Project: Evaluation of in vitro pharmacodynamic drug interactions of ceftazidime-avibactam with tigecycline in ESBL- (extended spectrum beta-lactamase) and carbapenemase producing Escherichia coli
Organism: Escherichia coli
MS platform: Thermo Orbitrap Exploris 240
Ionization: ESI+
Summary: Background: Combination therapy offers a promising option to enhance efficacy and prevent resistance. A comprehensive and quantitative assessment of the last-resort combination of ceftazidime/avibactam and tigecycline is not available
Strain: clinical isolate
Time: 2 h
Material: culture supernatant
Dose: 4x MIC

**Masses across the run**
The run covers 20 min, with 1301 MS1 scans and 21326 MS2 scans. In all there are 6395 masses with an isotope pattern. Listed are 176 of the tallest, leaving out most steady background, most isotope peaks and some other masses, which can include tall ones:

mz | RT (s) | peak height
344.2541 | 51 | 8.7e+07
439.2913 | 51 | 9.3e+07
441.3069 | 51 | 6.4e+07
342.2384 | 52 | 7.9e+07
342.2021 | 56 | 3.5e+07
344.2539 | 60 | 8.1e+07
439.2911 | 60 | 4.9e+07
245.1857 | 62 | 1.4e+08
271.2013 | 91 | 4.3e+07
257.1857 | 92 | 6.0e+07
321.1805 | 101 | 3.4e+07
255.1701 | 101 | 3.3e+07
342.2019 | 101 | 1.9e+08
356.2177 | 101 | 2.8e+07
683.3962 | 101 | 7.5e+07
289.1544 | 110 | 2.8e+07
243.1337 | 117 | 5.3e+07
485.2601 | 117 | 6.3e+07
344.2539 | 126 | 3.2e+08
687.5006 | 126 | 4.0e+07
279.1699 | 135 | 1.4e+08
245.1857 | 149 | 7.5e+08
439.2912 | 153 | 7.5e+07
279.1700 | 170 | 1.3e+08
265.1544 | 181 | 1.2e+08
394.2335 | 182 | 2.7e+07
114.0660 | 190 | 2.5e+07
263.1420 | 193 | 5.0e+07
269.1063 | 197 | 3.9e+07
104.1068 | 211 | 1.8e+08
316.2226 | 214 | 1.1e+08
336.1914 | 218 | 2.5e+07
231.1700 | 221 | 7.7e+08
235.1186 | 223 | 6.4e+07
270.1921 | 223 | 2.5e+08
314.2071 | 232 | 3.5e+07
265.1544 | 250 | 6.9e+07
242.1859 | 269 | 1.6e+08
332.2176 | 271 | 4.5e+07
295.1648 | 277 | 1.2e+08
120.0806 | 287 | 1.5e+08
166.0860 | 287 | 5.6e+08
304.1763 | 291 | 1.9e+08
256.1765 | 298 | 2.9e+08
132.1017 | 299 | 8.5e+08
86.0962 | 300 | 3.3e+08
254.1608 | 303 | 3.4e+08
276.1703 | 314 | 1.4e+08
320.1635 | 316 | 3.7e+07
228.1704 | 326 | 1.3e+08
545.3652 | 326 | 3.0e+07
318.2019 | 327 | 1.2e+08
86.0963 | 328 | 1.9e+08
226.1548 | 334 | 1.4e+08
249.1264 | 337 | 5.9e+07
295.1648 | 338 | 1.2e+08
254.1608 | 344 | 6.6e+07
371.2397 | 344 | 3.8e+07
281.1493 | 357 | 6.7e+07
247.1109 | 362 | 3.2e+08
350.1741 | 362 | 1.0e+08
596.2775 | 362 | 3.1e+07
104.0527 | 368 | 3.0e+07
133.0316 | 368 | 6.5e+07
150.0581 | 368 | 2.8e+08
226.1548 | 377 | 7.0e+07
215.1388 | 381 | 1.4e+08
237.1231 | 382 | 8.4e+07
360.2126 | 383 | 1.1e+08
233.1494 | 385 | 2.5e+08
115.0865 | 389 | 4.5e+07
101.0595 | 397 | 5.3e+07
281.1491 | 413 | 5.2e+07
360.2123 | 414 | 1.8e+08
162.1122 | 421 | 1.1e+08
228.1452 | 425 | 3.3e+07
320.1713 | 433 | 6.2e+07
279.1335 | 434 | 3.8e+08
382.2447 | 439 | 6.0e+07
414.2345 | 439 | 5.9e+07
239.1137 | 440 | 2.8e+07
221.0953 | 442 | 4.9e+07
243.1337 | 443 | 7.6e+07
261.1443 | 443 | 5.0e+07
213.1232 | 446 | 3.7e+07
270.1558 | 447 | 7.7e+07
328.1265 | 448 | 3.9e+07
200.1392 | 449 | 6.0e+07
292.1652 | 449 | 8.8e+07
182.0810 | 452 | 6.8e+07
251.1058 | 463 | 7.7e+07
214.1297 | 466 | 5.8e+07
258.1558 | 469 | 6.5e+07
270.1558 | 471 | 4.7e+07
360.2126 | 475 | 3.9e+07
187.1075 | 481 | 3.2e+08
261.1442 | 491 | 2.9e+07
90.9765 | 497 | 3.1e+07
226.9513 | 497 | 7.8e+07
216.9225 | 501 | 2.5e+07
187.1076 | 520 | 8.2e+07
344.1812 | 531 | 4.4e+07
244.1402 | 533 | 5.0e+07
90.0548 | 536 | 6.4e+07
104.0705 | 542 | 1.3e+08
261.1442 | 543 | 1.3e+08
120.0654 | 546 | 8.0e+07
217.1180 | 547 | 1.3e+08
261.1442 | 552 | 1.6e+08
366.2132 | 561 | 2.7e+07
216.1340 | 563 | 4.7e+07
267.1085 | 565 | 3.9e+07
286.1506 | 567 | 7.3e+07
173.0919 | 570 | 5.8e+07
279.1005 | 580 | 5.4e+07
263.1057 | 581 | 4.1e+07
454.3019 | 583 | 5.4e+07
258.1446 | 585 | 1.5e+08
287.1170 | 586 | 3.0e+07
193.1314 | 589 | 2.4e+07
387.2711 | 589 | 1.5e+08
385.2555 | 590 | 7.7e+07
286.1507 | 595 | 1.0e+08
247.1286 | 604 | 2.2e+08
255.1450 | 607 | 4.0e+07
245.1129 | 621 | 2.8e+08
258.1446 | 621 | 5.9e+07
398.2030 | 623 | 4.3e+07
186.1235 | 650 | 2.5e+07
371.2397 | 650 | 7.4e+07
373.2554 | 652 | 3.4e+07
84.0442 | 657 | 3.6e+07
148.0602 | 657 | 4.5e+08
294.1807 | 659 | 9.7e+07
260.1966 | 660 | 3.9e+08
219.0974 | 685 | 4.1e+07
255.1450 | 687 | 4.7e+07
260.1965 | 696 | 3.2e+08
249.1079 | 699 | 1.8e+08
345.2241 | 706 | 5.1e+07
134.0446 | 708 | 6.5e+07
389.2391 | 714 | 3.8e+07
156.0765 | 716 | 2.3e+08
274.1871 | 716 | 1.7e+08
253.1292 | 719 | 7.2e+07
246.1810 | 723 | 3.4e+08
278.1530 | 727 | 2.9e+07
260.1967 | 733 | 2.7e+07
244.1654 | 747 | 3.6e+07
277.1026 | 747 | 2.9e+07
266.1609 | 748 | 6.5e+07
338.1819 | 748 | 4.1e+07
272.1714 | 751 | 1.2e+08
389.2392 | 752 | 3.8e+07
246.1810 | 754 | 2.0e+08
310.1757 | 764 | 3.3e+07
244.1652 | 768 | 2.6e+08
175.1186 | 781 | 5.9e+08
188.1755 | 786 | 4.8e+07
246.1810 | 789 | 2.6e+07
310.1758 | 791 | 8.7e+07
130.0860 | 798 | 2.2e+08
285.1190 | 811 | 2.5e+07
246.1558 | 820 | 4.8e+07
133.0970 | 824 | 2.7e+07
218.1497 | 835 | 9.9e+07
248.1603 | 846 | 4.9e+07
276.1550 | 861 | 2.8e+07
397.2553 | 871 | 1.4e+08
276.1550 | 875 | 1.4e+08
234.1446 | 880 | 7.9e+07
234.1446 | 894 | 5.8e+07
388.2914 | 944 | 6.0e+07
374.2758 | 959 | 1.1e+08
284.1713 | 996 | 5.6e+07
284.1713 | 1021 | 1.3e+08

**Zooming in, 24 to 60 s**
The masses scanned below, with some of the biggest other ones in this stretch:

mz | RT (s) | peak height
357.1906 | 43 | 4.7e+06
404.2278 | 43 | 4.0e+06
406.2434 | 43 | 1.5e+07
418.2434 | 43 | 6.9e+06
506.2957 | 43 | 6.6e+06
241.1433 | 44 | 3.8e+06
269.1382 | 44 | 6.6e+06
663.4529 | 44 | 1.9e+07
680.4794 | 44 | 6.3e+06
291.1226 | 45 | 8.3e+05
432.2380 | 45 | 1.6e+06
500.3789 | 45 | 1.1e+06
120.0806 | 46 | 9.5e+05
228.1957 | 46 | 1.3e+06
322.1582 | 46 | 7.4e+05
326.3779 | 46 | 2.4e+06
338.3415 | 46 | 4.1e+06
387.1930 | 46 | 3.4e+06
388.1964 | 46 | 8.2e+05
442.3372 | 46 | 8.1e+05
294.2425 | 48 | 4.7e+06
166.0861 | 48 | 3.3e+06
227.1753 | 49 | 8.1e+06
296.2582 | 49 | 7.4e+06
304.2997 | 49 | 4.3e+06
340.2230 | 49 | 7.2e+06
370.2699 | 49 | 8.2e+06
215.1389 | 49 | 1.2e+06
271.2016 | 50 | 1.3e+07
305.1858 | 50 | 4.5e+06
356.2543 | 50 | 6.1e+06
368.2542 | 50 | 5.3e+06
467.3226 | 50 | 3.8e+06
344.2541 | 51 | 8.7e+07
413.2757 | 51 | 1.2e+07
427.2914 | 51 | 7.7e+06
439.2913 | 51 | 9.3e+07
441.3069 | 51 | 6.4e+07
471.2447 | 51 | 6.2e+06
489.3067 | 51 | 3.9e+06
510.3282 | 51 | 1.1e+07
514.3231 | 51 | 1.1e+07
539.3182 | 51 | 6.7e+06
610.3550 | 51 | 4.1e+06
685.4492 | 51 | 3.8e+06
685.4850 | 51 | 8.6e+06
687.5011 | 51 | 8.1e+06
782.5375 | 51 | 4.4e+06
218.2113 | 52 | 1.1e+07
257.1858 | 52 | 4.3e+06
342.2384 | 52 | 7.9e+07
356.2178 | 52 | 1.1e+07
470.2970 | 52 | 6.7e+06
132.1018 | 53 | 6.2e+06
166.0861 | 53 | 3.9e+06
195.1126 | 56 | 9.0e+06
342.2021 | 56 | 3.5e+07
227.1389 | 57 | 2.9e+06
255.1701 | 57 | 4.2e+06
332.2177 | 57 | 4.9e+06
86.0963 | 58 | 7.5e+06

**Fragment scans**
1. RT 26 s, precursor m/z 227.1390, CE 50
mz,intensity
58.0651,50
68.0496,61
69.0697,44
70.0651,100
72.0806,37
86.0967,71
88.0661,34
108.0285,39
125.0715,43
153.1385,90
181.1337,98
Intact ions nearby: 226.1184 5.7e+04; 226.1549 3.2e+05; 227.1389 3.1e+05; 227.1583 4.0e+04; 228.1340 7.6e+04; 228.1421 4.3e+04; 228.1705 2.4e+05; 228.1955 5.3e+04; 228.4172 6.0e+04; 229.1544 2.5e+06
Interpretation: Ion C11H19N2O3+, likely [M+H]+ of C11H18N2O3; structure open. Class: Carboxylic acids and derivatives.
Peaks: 58.0651 C3H8N+ | 68.0496 C4H6N+ | 69.0697 C5H9+ | 70.0651 C4H8N+ | 72.0806 C4H10N+ | 86.0967 C5H12N+ | 125.0715 C6H9N2O+ | 153.1385 C9H17N2+ | 181.1337 C10H17N2O+
Structure candidates for C11H18N2O3 [M+H]+, most likely first: cyclo(L-Leu-L-4-Hyp), CC(C)CC1NC(=O)C2CC(O)CN2C1=O, p=12% | CC(C)CC1NC(=O)C2C(O)CCN2C1=O, p=10% | CCC(C)C1NC(=O)C2C(O)CCN2C1=O, p=7% | CCC(C)C1NC(=O)C2CCC(O)N2C1=O, p=4% | Staphyloamide A, CCC(C)C1NC(=O)C2(O)CCCN2C1=O, p=4% | other, p=63%

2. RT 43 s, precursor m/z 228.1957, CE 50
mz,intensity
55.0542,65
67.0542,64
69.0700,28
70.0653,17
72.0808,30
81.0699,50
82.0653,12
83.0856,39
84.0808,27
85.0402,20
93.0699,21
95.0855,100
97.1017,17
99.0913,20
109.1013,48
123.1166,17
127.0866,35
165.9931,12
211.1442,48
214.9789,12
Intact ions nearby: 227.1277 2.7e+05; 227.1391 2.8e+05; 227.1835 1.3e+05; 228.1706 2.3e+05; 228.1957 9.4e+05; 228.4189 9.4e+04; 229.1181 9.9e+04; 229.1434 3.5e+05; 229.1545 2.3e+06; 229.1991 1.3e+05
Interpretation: Ion C13H26NO2+, likely [M+H]+ of C13H25NO2; structure open.
Peaks: 55.0542 C4H7+ | 67.0542 C5H7+ | 69.0700 C5H9+ | 70.0653 C4H8N+ | 72.0808 C4H10N+ | 81.0699 C6H9+ | 82.0653 C5H8N+ | 83.0856 C6H11+ | 84.0808 C5H10N+ | 93.0699 C7H9+ | 95.0855 C7H11+ | 97.1017 C7H13+ | 109.1013 C8H13+ | 123.1166 C9H15+
Structure candidates for C13H25NO2 [M+H]+, most likely first: 13-aminotridec-8-enoic acid, NCCCCC=CCCCCCCC(=O)O, p=29% | 2-aminotridec-12-enoic acid, C=CCCCCCCCCCC(N)C(=O)O, p=4% | 12-oxotridecanamide, CC(=O)CCCCCCCCCCC(N)=O, p=3% | other, p=64%

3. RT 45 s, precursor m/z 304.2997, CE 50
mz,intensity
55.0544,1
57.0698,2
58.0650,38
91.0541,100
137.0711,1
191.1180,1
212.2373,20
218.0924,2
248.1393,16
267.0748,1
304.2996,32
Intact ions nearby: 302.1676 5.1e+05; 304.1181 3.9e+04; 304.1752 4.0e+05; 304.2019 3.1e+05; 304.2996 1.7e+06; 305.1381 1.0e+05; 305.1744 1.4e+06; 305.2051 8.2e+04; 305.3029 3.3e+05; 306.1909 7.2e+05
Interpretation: The ion is C21H38N+. Class: Benzene and substituted derivatives.
Peaks: 58.0650 C3H8N+ | 91.0541 C7H7+ | 212.2373 C14H30N+ | 304.2996 C21H38N+ (precursor)

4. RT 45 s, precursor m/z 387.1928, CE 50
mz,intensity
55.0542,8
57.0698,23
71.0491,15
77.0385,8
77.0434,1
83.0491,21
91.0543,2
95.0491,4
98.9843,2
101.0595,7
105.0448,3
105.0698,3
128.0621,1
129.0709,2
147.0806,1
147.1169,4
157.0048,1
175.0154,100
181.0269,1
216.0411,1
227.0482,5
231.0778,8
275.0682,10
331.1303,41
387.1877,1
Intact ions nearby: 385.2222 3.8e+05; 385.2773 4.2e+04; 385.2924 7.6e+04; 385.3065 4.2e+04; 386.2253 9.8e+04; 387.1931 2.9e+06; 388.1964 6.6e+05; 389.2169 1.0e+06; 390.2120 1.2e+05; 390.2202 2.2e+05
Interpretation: Ion formula probably C21H27N2O5+.

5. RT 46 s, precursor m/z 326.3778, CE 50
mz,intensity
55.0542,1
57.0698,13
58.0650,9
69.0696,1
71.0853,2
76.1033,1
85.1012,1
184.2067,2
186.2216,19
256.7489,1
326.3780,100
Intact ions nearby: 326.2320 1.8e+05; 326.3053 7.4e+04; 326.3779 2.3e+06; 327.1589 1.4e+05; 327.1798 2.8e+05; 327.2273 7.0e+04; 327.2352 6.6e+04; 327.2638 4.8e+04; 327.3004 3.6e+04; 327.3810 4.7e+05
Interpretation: The ion is C22H48N+. Class: Organonitrogen compounds.
Peaks: 55.0542 C4H7+ | 57.0698 C4H9+ | 58.0650 C3H8N+ | 71.0853 C5H11+ | 85.1012 C6H13+ | 184.2067 C12H26N+ | 186.2216 C12H28N+ | 326.3780 C22H48N+ (precursor)

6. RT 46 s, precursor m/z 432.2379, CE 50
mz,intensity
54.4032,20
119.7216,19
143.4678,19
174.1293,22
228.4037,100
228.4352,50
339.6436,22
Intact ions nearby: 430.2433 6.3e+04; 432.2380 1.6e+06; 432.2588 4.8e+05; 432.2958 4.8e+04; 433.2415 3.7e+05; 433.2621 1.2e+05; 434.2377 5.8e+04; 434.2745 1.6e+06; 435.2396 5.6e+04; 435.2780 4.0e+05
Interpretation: Ion formula probably C24H34NO6+. A better scan would help confirm this. Much of the strong signal is not assigned to this ion.

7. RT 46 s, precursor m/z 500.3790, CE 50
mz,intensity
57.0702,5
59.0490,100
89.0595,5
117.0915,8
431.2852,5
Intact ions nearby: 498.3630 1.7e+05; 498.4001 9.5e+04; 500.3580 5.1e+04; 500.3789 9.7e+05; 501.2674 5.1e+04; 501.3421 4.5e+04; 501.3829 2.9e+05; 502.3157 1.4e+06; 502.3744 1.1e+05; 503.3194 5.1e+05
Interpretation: Tentatively PPG (8), CC(O)COC(C)COC(C)COC(C)COC(C)COC(C)COC(C)COC(C)CO (C24H50O9, [M+NH4]+). This spectrum alone may not be enough to confirm it.
Peaks: 57.0702 C4H9+ | 59.0490 C3H7O+ | 89.0595 C4H9O2+ | 117.0915 C6H13O2+
Structure candidates for C24H50O9 [M+NH4]+, most likely first: PPG (8), CC(O)COC(C)COC(C)COC(C)COC(C)COC(C)COC(C)COC(C)CO, p=59% | other, p=41%

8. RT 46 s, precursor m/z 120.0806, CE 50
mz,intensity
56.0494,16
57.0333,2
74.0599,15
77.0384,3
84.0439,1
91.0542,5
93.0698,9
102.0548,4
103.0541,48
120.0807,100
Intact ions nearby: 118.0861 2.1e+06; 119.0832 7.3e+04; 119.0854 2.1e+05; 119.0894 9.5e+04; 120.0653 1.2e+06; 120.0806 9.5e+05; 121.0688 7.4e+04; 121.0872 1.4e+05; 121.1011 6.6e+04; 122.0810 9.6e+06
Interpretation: The ion is C8H10N+. Possibly formed in the source.
Peaks: 56.0494 C3H6N+ | 77.0384 C6H5+ | 91.0542 C7H7+ | 93.0698 C7H9+ | 103.0541 C8H7+ | 120.0807 C8H10N+ (precursor)

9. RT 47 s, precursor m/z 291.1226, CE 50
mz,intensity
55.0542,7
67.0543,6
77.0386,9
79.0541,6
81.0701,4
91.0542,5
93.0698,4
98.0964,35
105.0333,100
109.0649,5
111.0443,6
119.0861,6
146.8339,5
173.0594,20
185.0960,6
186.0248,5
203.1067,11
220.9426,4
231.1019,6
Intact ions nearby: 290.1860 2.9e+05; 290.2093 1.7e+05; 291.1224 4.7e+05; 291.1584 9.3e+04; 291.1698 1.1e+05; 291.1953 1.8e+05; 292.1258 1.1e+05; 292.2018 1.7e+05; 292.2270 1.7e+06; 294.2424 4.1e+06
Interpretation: Ion formula probably C16H19O5+. The spectrum may be mixed.
Peaks: 55.0542 C4H7+ | 67.0543 C5H7+ | 77.0386 C6H5+ | 79.0541 C6H7+ | 81.0701 C6H9+ | 91.0542 C7H7+ | 93.0698 C7H9+ | 105.0333 C7H5O+ | 109.0649 C7H9O+ | 111.0443 C6H7O2+ | 119.0861 C9H11+ | 173.0594 C11H9O2+ | 185.0960 C13H13O+ | 203.1067 C13H15O2+ | 231.1019 C14H15O3+

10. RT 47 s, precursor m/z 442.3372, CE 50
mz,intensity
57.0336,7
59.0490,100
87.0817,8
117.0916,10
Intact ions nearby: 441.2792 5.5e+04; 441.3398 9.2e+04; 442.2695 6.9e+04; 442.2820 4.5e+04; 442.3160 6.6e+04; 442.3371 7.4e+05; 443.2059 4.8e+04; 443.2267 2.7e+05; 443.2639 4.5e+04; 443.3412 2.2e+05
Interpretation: Tentatively PPG (7), CC(O)COC(C)COC(C)COC(C)COC(C)COC(C)COC(C)CO (C21H44O8, [M+NH4]+). Class: Organooxygen compounds.
Peaks: 57.0336 C3H5O+ | 59.0490 C3H7O+ | 117.0916 C6H13O2+
Structure candidates for C21H44O8 [M+NH4]+, most likely first: PPG (7), CC(O)COC(C)COC(C)COC(C)COC(C)COC(C)COC(C)CO, p=64% | other, p=36%

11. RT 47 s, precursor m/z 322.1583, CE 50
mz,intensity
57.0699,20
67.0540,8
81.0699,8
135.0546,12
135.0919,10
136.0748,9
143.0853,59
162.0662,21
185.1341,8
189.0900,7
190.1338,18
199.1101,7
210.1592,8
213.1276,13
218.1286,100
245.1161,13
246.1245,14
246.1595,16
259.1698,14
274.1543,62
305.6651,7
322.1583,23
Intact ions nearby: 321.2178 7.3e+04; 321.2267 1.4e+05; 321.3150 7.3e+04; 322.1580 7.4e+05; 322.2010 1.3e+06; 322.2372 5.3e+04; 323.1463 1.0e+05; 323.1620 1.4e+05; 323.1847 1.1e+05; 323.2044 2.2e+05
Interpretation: Neutral losses: CH4S to 274.1543. Candidate ion formulas, none certain: C16H24N3O2S+, score 0.69. If right, neutral C16H23N3O2S, [M+H]+. Assuming C16H24N3O2S+: assigned ions: 274.1543 C15H20N3O2+, 246.1595 C14H20N3O+, 218.1286 C12H16N3O+, 213.1276 C15H17O+, 210.1592 C11H20N3O+, 190.1338 C11H16N3+, 189.0900 C12H13O2+, 162.0662 C8H8N3O+, 143.0853 C11H11+, 136.0748 C8H10NO+, 135.0919 C8H11N2+, 135.0546 C7H7N2O+, 81.0699 C6H9+, 67.0540 C5H7+, 57.0699 C4H9+. The spectrum may be mixed.

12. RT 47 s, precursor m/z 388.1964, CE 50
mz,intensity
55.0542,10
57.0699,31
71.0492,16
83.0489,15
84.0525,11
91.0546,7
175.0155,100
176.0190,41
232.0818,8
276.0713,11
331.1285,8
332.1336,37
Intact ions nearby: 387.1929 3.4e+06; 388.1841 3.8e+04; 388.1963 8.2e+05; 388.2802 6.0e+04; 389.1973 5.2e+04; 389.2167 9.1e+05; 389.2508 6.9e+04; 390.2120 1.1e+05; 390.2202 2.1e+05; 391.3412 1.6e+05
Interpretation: Neutral losses: C4H8 to 332.1336. By mass alone: 91.0546 C7H7+, 83.0489 C5H7O+, 71.0492 C4H7O+, 57.0699 C4H9+, 55.0542 C4H7+.

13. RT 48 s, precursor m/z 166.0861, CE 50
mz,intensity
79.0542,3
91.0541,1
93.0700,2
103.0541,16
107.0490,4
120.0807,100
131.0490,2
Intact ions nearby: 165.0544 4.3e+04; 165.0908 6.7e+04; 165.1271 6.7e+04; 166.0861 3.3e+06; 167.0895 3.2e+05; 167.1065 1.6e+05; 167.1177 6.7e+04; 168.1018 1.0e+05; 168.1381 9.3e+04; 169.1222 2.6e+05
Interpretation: [M+H]+, C9H11NO2, NC(Cc1ccccc1)C(=O)O, Phenylalanine [level 2]. Compound class: Organic acids and derivatives > Carboxylic acids and derivatives.
Peaks: 79.0542 C6H7+ | 91.0541 C7H7+ | 93.0700 C7H9+ | 103.0541 C8H7+ | 107.0490 C7H7O+ | 120.0807 C8H10N+ | 131.0490 C9H7O+

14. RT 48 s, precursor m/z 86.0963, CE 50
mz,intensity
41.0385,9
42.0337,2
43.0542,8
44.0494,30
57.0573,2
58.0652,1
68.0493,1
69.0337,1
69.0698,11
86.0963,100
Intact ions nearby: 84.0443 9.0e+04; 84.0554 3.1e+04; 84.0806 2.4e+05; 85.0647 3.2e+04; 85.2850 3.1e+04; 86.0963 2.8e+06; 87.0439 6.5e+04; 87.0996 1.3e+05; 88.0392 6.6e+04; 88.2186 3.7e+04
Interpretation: The ion is C5H12N+. Possibly formed in the source.
Peaks: 41.0385 C3H5+ | 42.0337 C2H4N+ | 43.0542 C3H7+ | 44.0494 C2H6N+ | 69.0698 C5H9+ | 86.0963 C5H12N+ (precursor)

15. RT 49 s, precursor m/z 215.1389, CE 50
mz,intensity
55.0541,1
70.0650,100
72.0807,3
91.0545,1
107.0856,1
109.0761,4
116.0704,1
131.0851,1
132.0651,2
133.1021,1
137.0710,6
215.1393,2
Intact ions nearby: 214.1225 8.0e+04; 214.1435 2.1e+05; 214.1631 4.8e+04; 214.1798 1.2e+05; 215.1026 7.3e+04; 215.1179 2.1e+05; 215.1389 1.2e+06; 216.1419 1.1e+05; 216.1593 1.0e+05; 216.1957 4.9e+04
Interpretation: The ion is C10H19N2O3+. Class: Carboxylic acids and derivatives.
Peaks: 70.0650 C4H8N+ | 137.0710 C7H9N2O+ | 215.1393 C10H19N2O3+ (precursor)

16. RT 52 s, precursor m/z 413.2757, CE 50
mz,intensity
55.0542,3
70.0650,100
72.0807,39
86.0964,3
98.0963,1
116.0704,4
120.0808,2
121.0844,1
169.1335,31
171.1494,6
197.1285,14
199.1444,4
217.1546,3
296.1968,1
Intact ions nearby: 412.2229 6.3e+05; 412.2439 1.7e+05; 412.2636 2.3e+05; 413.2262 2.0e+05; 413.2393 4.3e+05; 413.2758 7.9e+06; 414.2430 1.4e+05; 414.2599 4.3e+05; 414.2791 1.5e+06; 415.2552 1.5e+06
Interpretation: Ion C20H37N4O5+, likely [M+H]+ of C20H36N4O5; structure open. Class: Polypeptides.
Peaks: 70.0650 C4H8N+ | 72.0807 C4H10N+ | 169.1335 C9H17N2O+ | 171.1494 C9H19N2O+ | 197.1285 C10H17N2O2+
Structure candidates for C20H36N4O5 [M+H]+, most likely first: CC(C)C(NC(=O)C(NC(=O)C(NC(=O)C1CCCN1)C(C)C)C(C)C)C(=O)O (in silico), p=20% | other, p=80%

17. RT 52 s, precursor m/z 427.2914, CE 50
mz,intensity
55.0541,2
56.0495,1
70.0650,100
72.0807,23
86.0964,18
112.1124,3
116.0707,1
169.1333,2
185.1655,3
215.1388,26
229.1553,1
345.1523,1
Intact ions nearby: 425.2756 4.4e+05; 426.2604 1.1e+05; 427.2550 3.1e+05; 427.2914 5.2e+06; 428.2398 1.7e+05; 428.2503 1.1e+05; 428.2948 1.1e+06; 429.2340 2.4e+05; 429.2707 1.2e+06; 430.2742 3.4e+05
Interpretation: Ion C21H39N4O5+, likely [M+H]+ of C21H38N4O5; structure open. Class: Polypeptides.
Peaks: 70.0650 C4H8N+ | 72.0807 C4H10N+ | 86.0964 C5H12N+ | 215.1388 C10H19N2O3+
Structure candidates for C21H38N4O5 [M+H]+, most likely first: CC(C)CC(NC(=O)C(N)C(C)C)C(=O)N1CCCC1C(=O)NC(C(=O)O)C(C)C, p=15% | CCC(C)C(NC(=O)C(N)C(C)C)C(=O)N1CCCC1C(=O)NC(C(=O)O)C(C)C (in silico), p=7% | other, p=78%

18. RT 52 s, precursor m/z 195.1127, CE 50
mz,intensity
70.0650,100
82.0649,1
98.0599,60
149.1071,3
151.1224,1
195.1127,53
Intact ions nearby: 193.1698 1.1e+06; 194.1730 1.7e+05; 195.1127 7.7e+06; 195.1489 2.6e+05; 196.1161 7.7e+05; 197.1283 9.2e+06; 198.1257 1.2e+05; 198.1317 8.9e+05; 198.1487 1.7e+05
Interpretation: The ion is C10H15N2O2+.
Peaks: 70.0650 C4H8N+ | 98.0599 C5H8NO+ | 195.1127 C10H15N2O2+ (precursor)

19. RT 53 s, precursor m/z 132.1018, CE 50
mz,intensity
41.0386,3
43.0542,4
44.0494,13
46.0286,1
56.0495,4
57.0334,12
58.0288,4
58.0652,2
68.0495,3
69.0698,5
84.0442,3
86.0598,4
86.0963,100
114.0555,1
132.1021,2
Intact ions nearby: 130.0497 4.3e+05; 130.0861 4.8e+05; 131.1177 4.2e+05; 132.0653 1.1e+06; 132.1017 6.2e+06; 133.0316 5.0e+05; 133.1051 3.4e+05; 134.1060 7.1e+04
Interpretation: Level 3: C6H13NO2 | [M+H]+ | Leucine or isomer | OC(=O)C(N)CC(C)C The spectrum does not separate it from Norleucine (CCCCC(N)C(=O)O).
Peaks: 41.0386 C3H5+ | 43.0542 C3H7+ | 44.0494 C2H6N+ | 69.0698 C5H9+ | 86.0963 C5H12N+ | 132.1021 C6H14NO2+ (precursor)

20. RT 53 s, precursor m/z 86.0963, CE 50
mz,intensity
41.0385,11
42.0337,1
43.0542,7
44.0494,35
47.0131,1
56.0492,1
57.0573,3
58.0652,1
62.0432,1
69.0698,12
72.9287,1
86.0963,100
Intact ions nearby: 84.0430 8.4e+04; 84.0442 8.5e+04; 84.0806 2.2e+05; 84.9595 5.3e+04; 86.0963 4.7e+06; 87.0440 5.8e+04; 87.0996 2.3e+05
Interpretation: The ion is C5H12N+. Possibly formed in the source.
Peaks: 41.0385 C3H5+ | 42.0337 C2H4N+ | 43.0542 C3H7+ | 44.0494 C2H6N+ | 69.0698 C5H9+ | 86.0963 C5H12N+ (precursor)

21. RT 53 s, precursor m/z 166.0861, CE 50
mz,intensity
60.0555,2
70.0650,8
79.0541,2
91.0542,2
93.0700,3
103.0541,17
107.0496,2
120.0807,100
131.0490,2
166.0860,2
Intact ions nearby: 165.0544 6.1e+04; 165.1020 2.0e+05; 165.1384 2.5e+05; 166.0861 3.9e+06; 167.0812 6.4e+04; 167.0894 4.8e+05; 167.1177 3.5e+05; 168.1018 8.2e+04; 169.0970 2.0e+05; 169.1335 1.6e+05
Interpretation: Neutral formula C9H11NO2 ([M+H]+); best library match Phenylalanine, SMILES NC(Cc1ccccc1)C(=O)O. (Organic acids and derivatives / Carboxylic acids and derivatives).
Peaks: 79.0541 C6H7+ | 91.0542 C7H7+ | 93.0700 C7H9+ | 103.0541 C8H7+ | 107.0496 C7H7O+ | 120.0807 C8H10N+ | 131.0490 C9H7O+ | 166.0860 C9H12NO2+ (precursor)

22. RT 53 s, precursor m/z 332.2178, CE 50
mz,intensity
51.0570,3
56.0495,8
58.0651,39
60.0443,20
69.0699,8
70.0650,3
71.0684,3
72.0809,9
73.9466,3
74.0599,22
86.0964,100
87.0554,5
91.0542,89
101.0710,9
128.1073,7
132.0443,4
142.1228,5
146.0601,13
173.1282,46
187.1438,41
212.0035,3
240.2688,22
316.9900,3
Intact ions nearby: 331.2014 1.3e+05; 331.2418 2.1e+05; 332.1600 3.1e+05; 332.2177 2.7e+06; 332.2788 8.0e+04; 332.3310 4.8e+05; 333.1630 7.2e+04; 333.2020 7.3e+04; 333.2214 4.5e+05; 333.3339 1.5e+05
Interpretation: Ion C15H30N3O5+, likely [M+H]+ of C15H29N3O5; structure open. Class: Carboxylic acids and derivatives.
Peaks: 56.0495 C3H6N+ | 58.0651 C3H8N+ | 60.0443 C2H6NO+ | 69.0699 C5H9+ | 72.0809 C4H10N+ | 74.0599 C3H8NO+ | 86.0964 C5H12N+ | 87.0554 C3H7N2O+ | 91.0542 C7H7+ | 101.0710 C4H9N2O+ | 128.1073 C7H14NO+ | 142.1228 C8H16NO+ | 146.0601 C9H8NO+ | 173.1282 C8H17N2O2+ | 187.1438 C9H19N2O2+

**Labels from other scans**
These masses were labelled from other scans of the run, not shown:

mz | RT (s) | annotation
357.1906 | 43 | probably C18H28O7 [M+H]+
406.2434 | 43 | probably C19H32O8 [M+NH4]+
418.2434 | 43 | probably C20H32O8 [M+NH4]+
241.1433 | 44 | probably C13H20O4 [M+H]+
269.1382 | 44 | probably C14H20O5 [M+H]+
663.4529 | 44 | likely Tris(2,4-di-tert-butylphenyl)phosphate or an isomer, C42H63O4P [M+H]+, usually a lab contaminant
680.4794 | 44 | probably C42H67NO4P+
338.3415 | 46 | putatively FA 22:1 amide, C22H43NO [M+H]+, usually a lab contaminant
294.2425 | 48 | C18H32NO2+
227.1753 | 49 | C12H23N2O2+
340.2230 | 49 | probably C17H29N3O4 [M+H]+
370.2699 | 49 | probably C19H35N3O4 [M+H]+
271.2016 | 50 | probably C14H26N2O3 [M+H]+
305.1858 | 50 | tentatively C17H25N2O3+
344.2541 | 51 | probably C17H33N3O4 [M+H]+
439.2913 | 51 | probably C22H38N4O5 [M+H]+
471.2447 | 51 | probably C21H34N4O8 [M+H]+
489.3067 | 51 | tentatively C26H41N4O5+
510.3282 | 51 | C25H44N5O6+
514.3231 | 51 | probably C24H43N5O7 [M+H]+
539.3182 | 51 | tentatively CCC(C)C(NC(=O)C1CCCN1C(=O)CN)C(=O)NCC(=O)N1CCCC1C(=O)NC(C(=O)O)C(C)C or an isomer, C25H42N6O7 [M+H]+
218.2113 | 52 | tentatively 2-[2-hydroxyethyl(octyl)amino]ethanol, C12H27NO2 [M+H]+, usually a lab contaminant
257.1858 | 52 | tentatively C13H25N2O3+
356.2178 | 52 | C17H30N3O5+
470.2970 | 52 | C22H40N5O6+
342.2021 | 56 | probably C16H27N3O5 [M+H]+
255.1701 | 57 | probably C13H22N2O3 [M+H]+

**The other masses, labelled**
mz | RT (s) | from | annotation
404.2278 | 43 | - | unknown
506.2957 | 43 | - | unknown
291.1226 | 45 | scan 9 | tentatively C16H19O5+ (the spectrum may be mixed)
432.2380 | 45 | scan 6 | tentatively C24H34NO6+ (the spectrum may be mixed)
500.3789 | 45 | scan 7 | tentatively PPG (8), C24H50O9 [M+NH4]+, usually a lab contaminant
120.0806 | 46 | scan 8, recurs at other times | C8H10N+ (perhaps background, or a peak's tail)
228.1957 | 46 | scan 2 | probably C13H25NO2 [M+H]+
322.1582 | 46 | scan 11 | unknown
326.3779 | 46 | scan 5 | C22H48N+
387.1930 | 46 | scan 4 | tentatively C21H27N2O5+
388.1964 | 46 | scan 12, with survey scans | probably an isotope peak of 387.1930
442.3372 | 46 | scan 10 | tentatively PPG (7), C21H44O8 [M+NH4]+, usually a lab contaminant
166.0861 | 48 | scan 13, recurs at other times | putatively Phenylalanine, C9H11NO2 [M+H]+ (perhaps background, or a peak's tail)
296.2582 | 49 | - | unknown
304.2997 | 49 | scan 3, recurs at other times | C21H38N+ (perhaps background, or a peak's tail)
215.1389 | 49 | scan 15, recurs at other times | C10H19N2O3+ (perhaps background, or a peak's tail)
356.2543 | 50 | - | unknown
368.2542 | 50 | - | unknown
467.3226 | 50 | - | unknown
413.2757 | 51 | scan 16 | probably C20H36N4O5 [M+H]+
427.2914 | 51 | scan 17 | probably C21H38N4O5 [M+H]+
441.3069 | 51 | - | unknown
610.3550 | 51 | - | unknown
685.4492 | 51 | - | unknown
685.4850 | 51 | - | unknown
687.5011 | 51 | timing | probably [2M+H]+ of the molecule that gives 344.2541 (C17H33N3O4)
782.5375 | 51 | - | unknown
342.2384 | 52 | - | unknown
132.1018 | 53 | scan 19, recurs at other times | tentatively Leucine or an isomer, C6H13NO2 [M+H]+ (perhaps background, or a peak's tail)
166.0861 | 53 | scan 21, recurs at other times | putatively Phenylalanine, C9H11NO2 [M+H]+ (perhaps background, or a peak's tail)
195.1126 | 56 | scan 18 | C10H15N2O2+
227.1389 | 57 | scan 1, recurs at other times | probably C11H18N2O3 [M+H]+ (perhaps background, or a peak's tail)
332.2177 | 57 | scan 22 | probably C15H29N3O5 [M+H]+
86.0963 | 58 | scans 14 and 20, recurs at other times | C5H12N+ (perhaps background, or a peak's tail)

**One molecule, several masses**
- At 51 s, 2 masses probably come from one molecule, C17H33N3O4: 344.2541 [M+H]+ and 687.5011 [2M+H]+.